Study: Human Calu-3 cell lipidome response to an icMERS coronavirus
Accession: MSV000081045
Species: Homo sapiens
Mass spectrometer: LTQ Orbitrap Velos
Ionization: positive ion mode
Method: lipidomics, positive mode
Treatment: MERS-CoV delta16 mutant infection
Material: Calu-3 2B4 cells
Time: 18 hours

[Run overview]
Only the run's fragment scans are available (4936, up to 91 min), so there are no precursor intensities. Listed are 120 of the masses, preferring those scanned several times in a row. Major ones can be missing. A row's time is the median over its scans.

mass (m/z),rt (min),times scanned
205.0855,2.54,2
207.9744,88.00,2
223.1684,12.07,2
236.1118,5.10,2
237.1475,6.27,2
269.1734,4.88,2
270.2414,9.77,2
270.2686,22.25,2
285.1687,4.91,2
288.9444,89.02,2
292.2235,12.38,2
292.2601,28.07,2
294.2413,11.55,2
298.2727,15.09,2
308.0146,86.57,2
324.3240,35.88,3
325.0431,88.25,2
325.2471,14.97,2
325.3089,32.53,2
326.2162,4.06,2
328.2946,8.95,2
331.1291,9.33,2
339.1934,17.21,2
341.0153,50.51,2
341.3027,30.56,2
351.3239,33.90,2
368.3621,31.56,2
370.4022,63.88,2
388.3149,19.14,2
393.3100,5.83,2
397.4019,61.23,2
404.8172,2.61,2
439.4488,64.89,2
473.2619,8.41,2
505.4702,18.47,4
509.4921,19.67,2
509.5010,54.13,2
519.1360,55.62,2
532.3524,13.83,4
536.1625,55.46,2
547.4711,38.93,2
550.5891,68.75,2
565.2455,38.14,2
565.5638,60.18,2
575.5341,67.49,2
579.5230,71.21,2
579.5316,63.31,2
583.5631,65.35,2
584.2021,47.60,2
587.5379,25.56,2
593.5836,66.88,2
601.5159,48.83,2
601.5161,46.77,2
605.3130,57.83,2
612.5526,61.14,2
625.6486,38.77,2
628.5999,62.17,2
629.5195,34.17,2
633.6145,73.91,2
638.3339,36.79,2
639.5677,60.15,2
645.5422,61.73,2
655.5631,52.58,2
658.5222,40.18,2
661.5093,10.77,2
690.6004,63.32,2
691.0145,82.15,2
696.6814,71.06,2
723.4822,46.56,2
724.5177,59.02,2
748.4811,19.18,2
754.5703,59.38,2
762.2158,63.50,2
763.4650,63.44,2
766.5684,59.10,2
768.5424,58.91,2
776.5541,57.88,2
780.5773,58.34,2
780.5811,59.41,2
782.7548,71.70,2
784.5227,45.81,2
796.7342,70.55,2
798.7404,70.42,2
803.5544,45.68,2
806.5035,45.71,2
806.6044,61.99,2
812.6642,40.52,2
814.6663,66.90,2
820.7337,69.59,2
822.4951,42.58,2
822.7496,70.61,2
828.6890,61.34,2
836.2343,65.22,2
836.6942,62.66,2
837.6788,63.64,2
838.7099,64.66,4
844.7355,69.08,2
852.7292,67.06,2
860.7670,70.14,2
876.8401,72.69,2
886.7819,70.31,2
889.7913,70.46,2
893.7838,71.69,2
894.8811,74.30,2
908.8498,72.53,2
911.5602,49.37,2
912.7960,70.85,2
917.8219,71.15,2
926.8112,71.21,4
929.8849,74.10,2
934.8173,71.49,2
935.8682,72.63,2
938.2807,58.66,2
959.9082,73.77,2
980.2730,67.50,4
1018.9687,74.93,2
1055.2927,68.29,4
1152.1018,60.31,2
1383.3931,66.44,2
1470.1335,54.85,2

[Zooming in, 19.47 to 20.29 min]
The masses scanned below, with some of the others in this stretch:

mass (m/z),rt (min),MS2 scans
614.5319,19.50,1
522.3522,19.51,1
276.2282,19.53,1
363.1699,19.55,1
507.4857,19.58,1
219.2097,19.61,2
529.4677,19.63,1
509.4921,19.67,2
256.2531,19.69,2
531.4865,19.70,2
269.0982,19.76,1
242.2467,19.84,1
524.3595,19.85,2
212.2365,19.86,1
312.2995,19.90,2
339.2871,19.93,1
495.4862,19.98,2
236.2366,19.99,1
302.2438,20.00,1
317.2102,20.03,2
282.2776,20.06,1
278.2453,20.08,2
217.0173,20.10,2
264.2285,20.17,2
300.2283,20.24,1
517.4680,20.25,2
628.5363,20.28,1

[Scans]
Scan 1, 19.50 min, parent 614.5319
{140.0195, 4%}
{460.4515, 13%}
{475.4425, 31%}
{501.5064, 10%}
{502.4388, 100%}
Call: Tentative composition C36H72NO6+. A better scan would help confirm this.
Fragment ions:
502.4388 = C33H58O3+•

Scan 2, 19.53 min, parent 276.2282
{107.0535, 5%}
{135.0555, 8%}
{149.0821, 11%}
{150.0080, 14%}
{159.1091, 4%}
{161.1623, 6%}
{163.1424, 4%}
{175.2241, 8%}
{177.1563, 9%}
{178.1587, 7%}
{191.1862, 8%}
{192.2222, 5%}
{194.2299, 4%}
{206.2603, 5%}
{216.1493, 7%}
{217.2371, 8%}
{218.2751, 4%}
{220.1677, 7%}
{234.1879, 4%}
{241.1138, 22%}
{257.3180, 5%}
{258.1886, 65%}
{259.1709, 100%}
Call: The ion is C16H31NNaO+. Another ion of the same compound would help confirm this. Some main peaks are unassigned, so the spectrum may be mixed.

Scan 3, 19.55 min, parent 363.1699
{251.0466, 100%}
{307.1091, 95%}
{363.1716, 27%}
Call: C20H28O4P+; most likely C20H27O4P as [M+H]+. No structure assigned.
Fragment ions:
251.0466 = C12H12O4P+ (loss of C8H16)
307.1091 = C16H20O4P+ (loss of C4H8)
363.1716 = C20H28O4P+ precursor
Chance of each structure for C20H27O4P [M+H]+:
28% bis(4-tert-butylphenyl) hydrogen phosphate, CC(C)(C)c1ccc(OP(=O)(O)Oc2ccc(C(C)(C)C)cc2)cc1
8% bis(2-tert-butylphenyl) hydrogen phosphate, CC(C)(C)c1ccccc1OP(=O)(O)Oc1ccccc1C(C)(C)C
64% not listed

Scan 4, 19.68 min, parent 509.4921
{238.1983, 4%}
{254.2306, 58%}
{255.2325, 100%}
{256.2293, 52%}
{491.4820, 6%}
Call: Tentative composition C32H63N2O2+. The selected precursor is its M+2 isotope peak.

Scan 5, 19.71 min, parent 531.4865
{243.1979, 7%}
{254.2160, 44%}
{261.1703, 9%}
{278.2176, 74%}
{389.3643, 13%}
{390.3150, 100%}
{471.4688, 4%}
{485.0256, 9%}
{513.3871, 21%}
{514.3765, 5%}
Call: Tentative composition C34H63N2O2+. A better scan would help confirm this. Some main peaks are unassigned, so the spectrum may be mixed.

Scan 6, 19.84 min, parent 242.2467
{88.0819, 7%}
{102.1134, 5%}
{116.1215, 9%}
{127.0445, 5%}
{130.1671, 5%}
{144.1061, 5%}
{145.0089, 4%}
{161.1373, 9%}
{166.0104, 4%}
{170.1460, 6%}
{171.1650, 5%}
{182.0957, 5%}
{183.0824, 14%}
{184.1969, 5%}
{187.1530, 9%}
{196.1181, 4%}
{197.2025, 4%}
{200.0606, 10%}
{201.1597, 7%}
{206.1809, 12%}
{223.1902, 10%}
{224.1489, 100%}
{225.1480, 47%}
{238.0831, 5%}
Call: Tentative composition C15H32NO+. A better scan would help confirm this. Some main peaks are unassigned, so the spectrum may be mixed.

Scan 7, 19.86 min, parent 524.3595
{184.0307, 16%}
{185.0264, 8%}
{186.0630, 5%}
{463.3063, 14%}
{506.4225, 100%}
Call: Tentative composition C26H53NO7P+. The selected precursor is its M+2 isotope peak.

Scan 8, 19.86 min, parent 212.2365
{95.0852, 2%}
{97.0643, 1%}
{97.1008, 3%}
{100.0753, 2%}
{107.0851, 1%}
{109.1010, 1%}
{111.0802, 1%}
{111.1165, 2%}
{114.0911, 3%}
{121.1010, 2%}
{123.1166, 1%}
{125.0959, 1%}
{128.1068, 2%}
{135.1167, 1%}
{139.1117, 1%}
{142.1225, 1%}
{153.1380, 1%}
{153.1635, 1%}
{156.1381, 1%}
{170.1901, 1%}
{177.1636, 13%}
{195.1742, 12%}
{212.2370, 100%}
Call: Fragments with one fitting formula: 153.1635 C11H21+, 111.1165 C8H15+, 97.1008 C7H13+.

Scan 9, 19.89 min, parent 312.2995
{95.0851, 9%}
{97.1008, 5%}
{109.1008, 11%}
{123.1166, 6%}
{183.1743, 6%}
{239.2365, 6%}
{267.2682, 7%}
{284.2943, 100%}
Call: Fragments with one fitting formula: 123.1166 C9H15+, 109.1008 C8H13+, 95.0851 C7H11+. Ranked ion formulas (unconfirmed): C18H38N3O+, score 0.47.

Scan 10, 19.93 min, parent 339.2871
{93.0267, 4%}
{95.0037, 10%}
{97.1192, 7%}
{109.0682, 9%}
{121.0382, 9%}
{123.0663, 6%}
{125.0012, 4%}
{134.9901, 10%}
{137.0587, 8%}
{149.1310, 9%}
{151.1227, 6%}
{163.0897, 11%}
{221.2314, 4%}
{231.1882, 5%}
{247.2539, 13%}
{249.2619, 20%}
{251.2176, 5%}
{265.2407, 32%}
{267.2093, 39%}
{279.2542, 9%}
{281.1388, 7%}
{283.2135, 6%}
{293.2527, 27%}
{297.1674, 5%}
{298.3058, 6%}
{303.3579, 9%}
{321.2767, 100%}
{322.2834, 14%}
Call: The ion is C21H39O3+. A better scan would help confirm this. Some main peaks are unassigned, so the spectrum may be mixed.

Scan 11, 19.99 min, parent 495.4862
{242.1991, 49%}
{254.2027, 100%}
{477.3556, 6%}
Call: Tentative composition C31H63N2O2+. A better scan would help confirm this.

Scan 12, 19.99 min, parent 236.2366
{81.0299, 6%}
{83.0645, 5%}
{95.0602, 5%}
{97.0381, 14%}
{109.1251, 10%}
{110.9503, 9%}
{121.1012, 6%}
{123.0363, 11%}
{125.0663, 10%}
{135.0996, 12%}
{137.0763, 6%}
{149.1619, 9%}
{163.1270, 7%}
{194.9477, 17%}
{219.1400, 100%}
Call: Tentative composition C16H30N+. A better scan would help confirm this. Some main peaks are unassigned, so the spectrum may be mixed.

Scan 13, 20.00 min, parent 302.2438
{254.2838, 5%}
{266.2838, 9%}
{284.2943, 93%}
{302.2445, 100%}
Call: The ion is C18H33NNaO+. Another ion of the same compound would help confirm this.

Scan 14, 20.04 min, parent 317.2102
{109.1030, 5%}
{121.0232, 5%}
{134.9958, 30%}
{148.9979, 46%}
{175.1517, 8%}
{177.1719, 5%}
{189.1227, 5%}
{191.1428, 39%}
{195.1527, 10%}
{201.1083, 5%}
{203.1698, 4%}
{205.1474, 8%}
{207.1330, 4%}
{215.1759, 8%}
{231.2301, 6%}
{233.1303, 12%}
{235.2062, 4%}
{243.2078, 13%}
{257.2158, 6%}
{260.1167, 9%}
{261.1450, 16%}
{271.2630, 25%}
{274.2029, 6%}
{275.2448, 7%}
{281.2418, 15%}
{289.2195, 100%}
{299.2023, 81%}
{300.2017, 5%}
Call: The ion is C20H29O3+. A better scan would help confirm this.

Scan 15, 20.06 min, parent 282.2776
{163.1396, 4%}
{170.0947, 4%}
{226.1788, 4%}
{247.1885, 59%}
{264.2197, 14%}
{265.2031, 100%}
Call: Tentative composition C18H36NO+. Some main peaks are unassigned, so the spectrum may be mixed.

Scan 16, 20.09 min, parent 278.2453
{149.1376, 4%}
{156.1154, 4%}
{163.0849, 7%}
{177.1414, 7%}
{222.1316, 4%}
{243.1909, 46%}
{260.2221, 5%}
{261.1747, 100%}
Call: Tentative composition C18H32NO+. A better scan would help confirm this. Some main peaks are unassigned, so the spectrum may be mixed.

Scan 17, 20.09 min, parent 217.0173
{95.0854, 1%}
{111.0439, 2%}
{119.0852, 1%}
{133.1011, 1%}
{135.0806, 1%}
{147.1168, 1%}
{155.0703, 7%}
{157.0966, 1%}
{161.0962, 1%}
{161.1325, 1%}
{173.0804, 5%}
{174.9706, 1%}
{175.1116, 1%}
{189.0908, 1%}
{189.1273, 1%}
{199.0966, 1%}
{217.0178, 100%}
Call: Mass differences fit C3H6 to 174.9706. Fragments with one fitting formula: 111.0439 C6H7O2+.

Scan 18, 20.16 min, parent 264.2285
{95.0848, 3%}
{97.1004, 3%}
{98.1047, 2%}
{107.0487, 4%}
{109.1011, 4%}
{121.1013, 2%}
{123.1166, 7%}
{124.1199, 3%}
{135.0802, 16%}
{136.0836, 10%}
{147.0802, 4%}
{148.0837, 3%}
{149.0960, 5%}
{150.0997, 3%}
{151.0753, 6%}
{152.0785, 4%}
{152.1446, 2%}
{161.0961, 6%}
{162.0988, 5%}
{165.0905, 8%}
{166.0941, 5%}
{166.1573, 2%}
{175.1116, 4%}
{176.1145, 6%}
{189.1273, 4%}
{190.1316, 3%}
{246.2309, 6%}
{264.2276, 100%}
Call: Fragments with one fitting formula: 97.1004 C7H13+.

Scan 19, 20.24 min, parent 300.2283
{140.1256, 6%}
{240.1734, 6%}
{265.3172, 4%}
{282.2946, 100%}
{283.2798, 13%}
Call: Tentative composition C18H31NNaO+. Another ion of the same compound would help confirm this. Some main peaks are unassigned, so the spectrum may be mixed.

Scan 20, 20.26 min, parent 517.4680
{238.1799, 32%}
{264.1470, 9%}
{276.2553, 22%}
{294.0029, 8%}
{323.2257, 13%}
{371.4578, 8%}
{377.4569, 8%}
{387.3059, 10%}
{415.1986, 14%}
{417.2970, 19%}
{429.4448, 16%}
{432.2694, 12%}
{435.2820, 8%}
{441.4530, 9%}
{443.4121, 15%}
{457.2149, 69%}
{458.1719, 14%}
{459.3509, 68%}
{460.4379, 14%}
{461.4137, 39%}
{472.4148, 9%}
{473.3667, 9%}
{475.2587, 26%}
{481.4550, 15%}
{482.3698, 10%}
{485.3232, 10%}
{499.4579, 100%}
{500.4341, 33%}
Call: Tentative composition C31H62N2NaO2+. Another ion of the same compound would help confirm this.

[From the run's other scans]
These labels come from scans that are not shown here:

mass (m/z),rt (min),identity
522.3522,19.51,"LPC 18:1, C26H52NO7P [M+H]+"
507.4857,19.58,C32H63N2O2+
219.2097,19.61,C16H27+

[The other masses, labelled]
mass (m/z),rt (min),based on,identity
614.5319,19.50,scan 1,tentatively C36H72NO6+
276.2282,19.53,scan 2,probably C16H31NNaO+ (the spectrum may be mixed)
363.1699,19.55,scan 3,probably C20H27O4P [M+H]+
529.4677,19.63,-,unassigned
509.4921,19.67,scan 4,perhaps an isotope peak of C32H63N2O2+
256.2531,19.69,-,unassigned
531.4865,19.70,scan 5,tentatively C34H63N2O2+ (the spectrum may be mixed)
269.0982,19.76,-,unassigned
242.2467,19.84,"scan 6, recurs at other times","tentatively C15H32NO+ (the spectrum may be mixed) (perhaps background, or a peak's tail)"
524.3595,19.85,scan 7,perhaps an isotope peak of C26H53NO7P+
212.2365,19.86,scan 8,unassigned
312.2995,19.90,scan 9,unassigned
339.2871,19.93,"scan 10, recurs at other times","probably C21H39O3+ (the spectrum may be mixed) (perhaps background, or a peak's tail)"
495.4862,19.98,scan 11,tentatively C31H63N2O2+
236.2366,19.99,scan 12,tentatively C16H30N+ (the spectrum may be mixed)
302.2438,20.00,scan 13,probably C18H33NNaO+
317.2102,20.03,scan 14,probably C20H29O3+
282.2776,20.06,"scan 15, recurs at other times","tentatively C18H36NO+ (the spectrum may be mixed) (perhaps background, or a peak's tail)"
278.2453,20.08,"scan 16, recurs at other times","tentatively C18H32NO+ (the spectrum may be mixed) (perhaps background, or a peak's tail)"
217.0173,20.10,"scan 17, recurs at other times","unassigned (perhaps background, or a peak's tail)"
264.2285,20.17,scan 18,unassigned
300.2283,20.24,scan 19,tentatively C18H31NNaO+ (the spectrum may be mixed)
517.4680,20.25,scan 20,tentatively C31H62N2NaO2+
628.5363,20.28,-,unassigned